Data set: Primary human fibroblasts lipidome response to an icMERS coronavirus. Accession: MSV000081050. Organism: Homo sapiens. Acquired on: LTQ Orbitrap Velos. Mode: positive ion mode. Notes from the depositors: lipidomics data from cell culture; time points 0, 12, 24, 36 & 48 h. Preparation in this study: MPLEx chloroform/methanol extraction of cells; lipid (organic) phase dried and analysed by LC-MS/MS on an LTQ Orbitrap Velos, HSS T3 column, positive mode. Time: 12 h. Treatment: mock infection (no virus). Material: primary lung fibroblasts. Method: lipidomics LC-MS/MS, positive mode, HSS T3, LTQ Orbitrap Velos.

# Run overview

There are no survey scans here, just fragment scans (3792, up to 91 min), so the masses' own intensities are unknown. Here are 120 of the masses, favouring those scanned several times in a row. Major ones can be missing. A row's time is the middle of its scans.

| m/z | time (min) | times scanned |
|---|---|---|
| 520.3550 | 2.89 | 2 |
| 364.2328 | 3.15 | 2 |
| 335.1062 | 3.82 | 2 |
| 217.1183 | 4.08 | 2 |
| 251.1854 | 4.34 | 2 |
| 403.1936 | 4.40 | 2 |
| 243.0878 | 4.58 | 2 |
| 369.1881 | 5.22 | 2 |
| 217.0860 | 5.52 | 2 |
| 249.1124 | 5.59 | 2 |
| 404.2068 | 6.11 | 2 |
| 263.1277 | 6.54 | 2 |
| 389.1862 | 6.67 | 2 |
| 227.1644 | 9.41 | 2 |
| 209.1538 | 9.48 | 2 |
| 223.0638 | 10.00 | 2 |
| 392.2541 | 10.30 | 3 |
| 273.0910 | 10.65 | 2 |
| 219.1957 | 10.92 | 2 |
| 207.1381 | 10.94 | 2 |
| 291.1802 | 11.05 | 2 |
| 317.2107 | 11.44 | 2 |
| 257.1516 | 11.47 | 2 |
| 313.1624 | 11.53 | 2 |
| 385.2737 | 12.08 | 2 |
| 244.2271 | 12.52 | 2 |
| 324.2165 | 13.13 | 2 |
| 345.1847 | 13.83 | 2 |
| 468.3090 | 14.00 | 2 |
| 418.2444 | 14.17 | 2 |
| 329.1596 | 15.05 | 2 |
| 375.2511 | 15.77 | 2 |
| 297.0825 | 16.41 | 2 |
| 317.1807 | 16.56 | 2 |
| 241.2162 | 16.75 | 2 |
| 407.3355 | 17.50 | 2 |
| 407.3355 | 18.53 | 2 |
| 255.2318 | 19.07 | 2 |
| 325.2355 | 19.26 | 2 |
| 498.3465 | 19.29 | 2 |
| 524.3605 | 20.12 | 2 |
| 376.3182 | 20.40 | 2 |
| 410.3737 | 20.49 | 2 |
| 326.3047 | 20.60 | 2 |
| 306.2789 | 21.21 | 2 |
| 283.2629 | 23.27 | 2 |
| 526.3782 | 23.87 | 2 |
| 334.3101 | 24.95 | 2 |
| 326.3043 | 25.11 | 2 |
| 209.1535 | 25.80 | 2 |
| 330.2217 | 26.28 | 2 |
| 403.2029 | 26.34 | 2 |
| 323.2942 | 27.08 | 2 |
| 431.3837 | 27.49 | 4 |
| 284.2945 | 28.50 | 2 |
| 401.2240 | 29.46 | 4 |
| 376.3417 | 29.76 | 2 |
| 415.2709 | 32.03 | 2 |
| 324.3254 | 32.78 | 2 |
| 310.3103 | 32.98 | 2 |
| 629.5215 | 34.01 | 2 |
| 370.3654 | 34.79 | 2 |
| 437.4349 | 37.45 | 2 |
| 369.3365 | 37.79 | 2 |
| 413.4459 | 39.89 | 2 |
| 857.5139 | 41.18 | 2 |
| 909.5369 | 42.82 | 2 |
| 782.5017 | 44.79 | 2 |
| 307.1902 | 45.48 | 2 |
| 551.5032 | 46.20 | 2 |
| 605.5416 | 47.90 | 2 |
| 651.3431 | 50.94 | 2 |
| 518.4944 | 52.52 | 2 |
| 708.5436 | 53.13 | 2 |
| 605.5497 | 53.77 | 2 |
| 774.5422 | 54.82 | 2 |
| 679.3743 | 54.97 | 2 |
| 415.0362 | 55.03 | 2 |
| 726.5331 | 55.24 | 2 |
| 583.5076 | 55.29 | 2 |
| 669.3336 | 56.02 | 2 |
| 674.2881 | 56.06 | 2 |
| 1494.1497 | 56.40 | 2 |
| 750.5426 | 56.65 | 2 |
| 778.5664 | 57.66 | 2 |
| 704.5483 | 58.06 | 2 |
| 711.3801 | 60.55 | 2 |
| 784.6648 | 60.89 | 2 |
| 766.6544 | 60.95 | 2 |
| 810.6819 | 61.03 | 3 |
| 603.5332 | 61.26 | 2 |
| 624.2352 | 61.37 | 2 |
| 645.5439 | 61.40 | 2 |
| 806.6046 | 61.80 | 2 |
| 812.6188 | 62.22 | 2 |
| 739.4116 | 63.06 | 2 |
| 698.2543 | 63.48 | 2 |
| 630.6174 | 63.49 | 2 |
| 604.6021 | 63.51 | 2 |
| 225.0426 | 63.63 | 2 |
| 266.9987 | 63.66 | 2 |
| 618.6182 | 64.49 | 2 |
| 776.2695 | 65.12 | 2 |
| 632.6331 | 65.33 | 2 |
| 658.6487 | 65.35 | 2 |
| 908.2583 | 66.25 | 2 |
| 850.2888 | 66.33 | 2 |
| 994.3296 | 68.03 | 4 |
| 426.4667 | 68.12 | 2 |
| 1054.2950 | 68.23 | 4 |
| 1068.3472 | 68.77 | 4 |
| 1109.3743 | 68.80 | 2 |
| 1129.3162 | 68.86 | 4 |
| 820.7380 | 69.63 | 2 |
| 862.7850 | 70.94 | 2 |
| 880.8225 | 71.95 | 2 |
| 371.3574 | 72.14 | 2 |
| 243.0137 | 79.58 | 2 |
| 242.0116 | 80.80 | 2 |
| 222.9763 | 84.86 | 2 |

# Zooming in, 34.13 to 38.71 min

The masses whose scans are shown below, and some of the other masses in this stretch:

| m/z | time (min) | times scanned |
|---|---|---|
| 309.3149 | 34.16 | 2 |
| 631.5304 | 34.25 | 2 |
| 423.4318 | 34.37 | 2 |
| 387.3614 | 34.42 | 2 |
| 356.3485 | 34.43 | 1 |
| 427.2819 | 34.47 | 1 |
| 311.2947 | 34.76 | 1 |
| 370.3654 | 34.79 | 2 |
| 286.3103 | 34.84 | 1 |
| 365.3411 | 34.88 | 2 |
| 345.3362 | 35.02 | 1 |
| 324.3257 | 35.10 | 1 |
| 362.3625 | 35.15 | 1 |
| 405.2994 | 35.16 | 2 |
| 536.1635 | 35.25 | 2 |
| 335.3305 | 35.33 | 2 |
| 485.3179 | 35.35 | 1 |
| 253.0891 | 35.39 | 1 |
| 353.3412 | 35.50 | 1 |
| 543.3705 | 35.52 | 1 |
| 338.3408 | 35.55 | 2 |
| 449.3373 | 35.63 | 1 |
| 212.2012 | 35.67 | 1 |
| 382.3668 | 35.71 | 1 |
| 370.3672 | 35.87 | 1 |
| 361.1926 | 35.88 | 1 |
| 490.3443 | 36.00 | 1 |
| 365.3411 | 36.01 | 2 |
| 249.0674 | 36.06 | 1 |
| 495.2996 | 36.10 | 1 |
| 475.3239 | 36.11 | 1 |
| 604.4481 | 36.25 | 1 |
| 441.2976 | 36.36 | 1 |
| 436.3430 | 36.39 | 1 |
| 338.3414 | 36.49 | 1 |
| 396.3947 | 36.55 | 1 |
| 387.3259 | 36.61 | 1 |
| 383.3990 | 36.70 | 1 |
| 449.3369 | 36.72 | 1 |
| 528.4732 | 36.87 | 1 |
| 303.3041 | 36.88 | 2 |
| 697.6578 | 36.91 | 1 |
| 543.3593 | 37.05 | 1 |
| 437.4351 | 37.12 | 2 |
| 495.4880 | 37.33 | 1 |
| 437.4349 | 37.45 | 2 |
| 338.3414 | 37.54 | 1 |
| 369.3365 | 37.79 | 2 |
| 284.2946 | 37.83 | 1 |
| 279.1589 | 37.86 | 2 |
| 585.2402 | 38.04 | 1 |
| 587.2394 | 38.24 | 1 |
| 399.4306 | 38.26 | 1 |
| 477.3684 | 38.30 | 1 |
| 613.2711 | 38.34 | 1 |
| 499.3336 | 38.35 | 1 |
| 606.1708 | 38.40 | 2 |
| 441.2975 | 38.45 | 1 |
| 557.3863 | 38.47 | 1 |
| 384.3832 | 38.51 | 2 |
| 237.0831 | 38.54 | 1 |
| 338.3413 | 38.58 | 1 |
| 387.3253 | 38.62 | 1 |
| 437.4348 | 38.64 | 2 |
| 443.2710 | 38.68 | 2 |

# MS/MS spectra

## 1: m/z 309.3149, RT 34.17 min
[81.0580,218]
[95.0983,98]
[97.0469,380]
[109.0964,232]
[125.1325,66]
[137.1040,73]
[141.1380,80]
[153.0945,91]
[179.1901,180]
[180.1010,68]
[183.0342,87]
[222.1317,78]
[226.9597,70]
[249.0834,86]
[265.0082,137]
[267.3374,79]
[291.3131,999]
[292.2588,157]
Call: Composition C21H41O+; not identified further. This scan alone may not settle the call. Some main peaks are unassigned, so the spectrum may be mixed.

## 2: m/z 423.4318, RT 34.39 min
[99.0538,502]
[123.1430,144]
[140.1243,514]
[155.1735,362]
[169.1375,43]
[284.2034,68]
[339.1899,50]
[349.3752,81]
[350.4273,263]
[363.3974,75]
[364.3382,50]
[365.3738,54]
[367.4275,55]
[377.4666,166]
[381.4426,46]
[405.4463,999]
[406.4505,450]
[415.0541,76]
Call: Ion formula probably C27H55N2O+. This scan alone may not settle the call. Some main peaks are unassigned, so the spectrum may be mixed.

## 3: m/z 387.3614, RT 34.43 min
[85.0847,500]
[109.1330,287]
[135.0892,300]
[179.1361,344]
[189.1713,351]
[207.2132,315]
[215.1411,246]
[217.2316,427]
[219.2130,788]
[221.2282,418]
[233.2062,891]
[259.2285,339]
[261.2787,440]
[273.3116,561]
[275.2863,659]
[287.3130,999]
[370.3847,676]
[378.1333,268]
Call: Composition C27H47O+; not identified further. This scan alone may not settle the call. Some main peaks are unassigned, so the spectrum may be mixed.

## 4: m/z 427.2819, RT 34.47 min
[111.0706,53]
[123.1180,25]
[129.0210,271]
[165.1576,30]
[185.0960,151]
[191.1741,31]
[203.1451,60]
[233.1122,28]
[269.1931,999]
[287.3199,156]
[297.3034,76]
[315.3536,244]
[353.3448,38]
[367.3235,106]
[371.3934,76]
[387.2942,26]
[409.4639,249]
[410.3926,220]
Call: Ion formula probably C25H40NaO4+. Another ion of the same compound would help confirm this. Some main peaks are unassigned, so the spectrum may be mixed.

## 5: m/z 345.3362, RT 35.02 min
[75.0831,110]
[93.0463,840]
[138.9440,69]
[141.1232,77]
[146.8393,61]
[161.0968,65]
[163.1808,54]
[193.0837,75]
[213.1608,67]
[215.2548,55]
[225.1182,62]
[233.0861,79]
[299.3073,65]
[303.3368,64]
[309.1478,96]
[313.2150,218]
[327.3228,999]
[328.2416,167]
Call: Ion formula probably C21H45O3+. Some main peaks are unassigned, so the spectrum may be mixed.

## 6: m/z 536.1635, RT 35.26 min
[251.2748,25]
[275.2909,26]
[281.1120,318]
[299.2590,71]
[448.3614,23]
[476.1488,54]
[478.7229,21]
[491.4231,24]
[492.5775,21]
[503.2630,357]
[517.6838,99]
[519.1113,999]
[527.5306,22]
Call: Likely siloxane background ion. This scan alone may not settle the call. (p = 0.93)

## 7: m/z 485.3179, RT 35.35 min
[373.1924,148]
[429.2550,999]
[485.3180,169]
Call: Ion formula probably C30H46O3P+. (p = 0.60). Likely class: Benzene and substituted derivatives.
Peak formulas, by exact mass:
- 373.1924 = C22H30O3P+
- 429.2550 = C26H38O3P+
- 485.3180 = C30H46O3P+ precursor

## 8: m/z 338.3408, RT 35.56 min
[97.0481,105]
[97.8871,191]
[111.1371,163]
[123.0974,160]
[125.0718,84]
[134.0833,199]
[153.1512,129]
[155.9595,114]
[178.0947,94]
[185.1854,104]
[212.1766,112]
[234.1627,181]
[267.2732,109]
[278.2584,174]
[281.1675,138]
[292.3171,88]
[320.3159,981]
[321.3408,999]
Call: Composition C22H44NO+; not identified further. This scan alone may not settle the call. Some main peaks are unassigned, so the spectrum may be mixed.

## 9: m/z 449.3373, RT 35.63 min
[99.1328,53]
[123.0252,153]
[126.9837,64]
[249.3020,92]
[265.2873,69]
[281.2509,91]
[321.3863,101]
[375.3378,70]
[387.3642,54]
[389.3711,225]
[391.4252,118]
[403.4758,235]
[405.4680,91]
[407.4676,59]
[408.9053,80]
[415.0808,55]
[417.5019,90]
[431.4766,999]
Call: Ion formula probably C26H45N2O4+. This scan alone may not settle the call. Some main peaks are unassigned, so the spectrum may be mixed.

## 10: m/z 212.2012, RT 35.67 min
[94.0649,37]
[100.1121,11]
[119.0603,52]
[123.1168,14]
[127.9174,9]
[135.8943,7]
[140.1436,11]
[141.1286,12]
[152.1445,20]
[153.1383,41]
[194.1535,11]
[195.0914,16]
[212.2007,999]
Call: Ion formula probably C13H26NO+. The call may need more than this one scan.

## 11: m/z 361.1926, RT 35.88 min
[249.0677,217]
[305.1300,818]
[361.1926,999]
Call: Ion formula probably C21H30O3P+. (p = 0.63). Likely class: Benzene and substituted derivatives.
Structure candidates for C21H29O3P [M+H]+, most likely first:
- 12% CC(C)(C)c1ccc(OP(C)(=O)Oc2ccc(C(C)(C)C)cc2)cc1
- 3% CC(C)(C)c1ccccc1OP(C)(=O)Oc1ccccc1C(C)(C)C (in silico)
- 85% not listed
Peak formulas, by exact mass:
- 249.0677 = C13H14O3P+
- 305.1300 = C17H22O3P+
- 361.1926 = C21H30O3P+ precursor

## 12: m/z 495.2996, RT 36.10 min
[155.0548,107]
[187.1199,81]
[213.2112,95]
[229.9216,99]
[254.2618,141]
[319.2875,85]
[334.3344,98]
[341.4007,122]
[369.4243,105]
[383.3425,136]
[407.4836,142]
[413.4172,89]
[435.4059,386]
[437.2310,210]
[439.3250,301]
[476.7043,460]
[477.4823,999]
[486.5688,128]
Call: Ion formula probably C29H45NaO3P+. Another ion of the same compound would help confirm this.

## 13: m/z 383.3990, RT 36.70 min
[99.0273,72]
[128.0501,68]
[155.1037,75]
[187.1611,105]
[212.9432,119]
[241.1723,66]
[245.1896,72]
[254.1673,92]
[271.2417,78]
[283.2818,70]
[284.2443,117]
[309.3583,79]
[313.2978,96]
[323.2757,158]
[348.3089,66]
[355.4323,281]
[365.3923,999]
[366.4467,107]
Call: Composition C24H51N2O+; not identified further. This scan alone may not settle the call.

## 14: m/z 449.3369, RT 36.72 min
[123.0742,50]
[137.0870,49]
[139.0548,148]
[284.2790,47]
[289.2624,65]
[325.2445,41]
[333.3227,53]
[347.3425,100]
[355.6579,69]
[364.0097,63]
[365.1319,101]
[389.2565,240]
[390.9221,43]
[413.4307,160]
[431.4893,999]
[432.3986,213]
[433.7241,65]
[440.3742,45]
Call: Ion formula probably C26H45N2O4+. This scan alone may not settle the call. Some main peaks are unassigned, so the spectrum may be mixed.

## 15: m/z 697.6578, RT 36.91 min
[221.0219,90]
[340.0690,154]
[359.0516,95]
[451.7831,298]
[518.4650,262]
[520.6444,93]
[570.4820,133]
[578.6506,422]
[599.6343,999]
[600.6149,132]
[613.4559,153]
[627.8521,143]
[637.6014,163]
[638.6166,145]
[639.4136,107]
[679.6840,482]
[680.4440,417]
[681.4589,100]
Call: Ion formula probably C44H86N2NaO2+. Another ion of the same compound would help confirm this. Some main peaks are unassigned, so the spectrum may be mixed.

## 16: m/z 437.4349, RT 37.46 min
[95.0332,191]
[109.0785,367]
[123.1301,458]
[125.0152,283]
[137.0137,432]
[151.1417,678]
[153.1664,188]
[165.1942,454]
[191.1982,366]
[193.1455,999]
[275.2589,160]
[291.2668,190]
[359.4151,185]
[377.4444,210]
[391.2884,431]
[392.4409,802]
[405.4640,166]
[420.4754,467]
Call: Composition C29H57O2+; not identified further. This scan alone may not settle the call. Some main peaks are unassigned, so the spectrum may be mixed.

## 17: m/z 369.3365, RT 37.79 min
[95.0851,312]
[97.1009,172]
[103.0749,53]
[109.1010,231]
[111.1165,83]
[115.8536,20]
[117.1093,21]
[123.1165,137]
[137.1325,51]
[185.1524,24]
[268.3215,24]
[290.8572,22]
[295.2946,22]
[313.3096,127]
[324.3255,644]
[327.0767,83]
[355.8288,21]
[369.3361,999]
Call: Composition C23H45O3+; not identified further. (p = 0.96).
Peak formulas, by exact mass:
- 95.0851 = C7H11+
- 97.1009 = C7H13+
- 103.0749 = C5H11O2+
- 109.1010 = C8H13+
- 111.1165 = C8H15+
- 123.1165 = C9H15+
- 137.1325 = C10H17+
- 313.3096 = C20H41O2+
- 369.3361 = C23H45O3+ precursor

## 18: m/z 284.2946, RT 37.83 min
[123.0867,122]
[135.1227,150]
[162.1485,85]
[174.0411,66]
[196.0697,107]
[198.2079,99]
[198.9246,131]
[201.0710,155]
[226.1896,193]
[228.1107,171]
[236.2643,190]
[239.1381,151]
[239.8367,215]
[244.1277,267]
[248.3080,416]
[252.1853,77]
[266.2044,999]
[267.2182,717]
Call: Composition C18H38NO+; not identified further. Some main peaks are unassigned, so the spectrum may be mixed.

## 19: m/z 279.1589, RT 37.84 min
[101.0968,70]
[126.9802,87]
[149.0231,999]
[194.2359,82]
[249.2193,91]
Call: Likely formula C16H22O4 ([M+H]+, ion C16H23O4+). (p = 0.78). Likely class: Benzene and substituted derivatives.
Peak formulas, by exact mass:
- 101.0968 = C6H13O+
- 149.0231 = C8H5O3+

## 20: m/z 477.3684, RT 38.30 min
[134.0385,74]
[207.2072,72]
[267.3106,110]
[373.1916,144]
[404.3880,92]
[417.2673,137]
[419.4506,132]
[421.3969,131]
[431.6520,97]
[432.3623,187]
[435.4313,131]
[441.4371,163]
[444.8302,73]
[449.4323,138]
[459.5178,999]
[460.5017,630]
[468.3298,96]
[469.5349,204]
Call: Ion formula probably C28H49N2O4+. Another ion of the same compound would help confirm this. Some main peaks are unassigned, so the spectrum may be mixed.

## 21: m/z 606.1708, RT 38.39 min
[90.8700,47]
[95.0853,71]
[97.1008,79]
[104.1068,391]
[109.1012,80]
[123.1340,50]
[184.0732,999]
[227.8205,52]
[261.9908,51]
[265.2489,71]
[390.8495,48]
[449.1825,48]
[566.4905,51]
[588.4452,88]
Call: By mass alone: 109.1012 C8H13+, 104.1068 C5H14NO+, 97.1008 C7H13+, 95.0853 C7H11+. Often a marker: 104.1068 (choline); isomers are possible. No confident formula. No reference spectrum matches.

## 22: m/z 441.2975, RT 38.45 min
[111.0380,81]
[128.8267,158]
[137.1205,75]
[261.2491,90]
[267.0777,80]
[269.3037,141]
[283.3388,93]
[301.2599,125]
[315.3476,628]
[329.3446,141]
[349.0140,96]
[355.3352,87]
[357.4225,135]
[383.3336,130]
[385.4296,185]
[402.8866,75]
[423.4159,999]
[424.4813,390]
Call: Ion formula probably C26H42NaO4+. Another ion of the same compound would help confirm this. Some main peaks are unassigned, so the spectrum may be mixed.

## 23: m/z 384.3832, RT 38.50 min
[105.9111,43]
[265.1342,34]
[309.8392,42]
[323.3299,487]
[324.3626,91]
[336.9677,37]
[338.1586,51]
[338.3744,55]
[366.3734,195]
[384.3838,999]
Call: Likely formula C24H49NO2 ([M+H]+, ion C24H50NO2+). (p = 0.78).
Structure candidates for C24H49NO2 [M+H]+, most likely first:
- 29% NAE 22:0, CCCCCCCCCCCCCCCCCCCCCC(=O)NCCO
- 71% not listed
Peak formulas, by exact mass:
- 323.3299 = C22H43O+
- 324.3626 = C22H46N+
- 366.3734 = C24H48NO+
- 384.3838 = C24H50NO2+ precursor

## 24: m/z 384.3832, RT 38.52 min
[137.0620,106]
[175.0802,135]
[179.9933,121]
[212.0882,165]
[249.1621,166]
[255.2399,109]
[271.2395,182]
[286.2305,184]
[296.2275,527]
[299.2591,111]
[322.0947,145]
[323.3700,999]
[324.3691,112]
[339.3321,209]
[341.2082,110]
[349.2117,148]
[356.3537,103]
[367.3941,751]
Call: Ion formula probably C24H50NO2+. Some main peaks are unassigned, so the spectrum may be mixed.

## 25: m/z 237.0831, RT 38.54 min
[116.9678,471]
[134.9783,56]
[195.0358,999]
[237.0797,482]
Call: Likely inorganic or metal-containing ion. (p = 0.93)

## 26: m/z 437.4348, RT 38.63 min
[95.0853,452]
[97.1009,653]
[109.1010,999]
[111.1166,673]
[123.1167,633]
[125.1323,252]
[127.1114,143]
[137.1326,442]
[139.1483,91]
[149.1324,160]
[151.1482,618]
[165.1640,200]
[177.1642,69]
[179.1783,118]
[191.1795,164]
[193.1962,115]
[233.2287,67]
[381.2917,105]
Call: Likely formula C29H56O2 ([M+H]+, ion C29H57O2+). (p = 0.86).
Peak formulas, by exact mass:
- 95.0853 = C7H11+
- 97.1009 = C7H13+
- 109.1010 = C8H13+
- 111.1166 = C8H15+
- 123.1167 = C9H15+
- 125.1323 = C9H17+
- 127.1114 = C8H15O+
- 137.1326 = C10H17+
- 139.1483 = C10H19+
- 149.1324 = C11H17+
- 151.1482 = C11H19+
- 165.1640 = C12H21+
- 177.1642 = C13H21+
- 179.1783 = C13H23+
- 191.1795 = C14H23+

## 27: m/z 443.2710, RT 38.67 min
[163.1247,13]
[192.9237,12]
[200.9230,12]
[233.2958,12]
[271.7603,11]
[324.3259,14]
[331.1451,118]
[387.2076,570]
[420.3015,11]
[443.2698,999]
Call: Mass differences fit C4H8 to 387.2076. Ranked ion formulas (unconfirmed): C28H40ClO2+ 0.21. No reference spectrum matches.

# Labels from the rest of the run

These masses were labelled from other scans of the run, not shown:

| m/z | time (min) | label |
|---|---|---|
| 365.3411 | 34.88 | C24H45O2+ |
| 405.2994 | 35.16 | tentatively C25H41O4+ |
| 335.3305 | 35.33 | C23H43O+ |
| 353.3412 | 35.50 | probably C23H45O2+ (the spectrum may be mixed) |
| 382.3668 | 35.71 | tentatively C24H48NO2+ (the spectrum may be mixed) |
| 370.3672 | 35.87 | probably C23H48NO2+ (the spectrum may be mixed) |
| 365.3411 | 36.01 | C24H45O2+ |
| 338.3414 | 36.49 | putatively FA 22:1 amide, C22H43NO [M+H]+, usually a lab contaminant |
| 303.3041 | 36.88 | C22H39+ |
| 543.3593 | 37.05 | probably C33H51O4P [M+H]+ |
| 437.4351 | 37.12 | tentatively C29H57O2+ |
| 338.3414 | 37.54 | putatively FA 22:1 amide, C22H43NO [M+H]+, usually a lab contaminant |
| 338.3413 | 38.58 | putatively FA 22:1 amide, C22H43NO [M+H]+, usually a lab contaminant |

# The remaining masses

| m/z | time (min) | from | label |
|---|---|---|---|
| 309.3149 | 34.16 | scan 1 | probably C21H41O+ (the spectrum may be mixed) |
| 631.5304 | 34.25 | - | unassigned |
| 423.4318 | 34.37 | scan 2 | tentatively C27H55N2O+ (the spectrum may be mixed) |
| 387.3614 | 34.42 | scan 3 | probably C27H47O+ (the spectrum may be mixed) |
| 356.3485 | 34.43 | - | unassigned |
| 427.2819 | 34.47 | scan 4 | tentatively C25H40NaO4+ (the spectrum may be mixed) |
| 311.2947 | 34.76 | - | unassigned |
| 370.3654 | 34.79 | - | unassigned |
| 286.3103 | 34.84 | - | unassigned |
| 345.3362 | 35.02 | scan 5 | tentatively C21H45O3+ (the spectrum may be mixed) |
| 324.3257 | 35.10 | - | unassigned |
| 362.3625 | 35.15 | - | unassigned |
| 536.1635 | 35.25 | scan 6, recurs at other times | probably a siloxane background ion (perhaps background, or a peak's tail) |
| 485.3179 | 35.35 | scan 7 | tentatively C30H46O3P+ |
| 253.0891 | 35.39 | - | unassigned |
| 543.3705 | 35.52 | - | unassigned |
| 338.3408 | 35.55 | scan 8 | probably C22H44NO+ (the spectrum may be mixed) |
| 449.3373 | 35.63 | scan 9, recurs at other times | tentatively C26H45N2O4+ (the spectrum may be mixed) (perhaps background, or a peak's tail) |
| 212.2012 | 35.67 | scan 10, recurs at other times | tentatively C13H26NO+ (perhaps background, or a peak's tail) |
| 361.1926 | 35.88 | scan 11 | tentatively C21H30O3P+ |
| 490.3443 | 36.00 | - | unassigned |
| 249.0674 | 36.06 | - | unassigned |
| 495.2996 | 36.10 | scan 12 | tentatively C29H45NaO3P+ |
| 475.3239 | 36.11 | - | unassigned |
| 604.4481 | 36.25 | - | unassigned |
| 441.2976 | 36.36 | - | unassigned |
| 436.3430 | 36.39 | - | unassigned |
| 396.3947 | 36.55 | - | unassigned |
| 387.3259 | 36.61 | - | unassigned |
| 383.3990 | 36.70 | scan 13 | probably C24H51N2O+ |
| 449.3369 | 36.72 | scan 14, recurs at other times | tentatively C26H45N2O4+ (the spectrum may be mixed) (perhaps background, or a peak's tail) |
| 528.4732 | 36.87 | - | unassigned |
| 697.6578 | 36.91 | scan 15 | tentatively C44H86N2NaO2+ (the spectrum may be mixed) |
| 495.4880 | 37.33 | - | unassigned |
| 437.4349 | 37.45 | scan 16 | probably C29H57O2+ (the spectrum may be mixed) |
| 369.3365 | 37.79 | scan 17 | C23H45O3+ |
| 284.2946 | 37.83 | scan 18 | probably C18H38NO+ (the spectrum may be mixed) |
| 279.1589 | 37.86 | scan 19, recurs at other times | probably C16H22O4 [M+H]+ (perhaps background, or a peak's tail) |
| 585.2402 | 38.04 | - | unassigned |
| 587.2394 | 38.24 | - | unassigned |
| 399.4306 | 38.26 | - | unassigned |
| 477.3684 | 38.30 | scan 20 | tentatively C28H49N2O4+ (the spectrum may be mixed) |
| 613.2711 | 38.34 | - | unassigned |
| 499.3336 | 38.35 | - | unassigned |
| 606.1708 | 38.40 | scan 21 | unassigned |
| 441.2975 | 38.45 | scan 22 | tentatively C26H42NaO4+ (the spectrum may be mixed) |
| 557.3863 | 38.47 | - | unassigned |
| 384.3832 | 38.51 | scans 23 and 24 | probably C24H49NO2 [M+H]+ |
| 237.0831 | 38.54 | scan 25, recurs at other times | probably an inorganic or metal-containing ion (perhaps background, or a peak's tail) |
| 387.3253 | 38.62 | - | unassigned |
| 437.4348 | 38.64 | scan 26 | probably C29H56O2 [M+H]+ |
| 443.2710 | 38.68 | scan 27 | unassigned |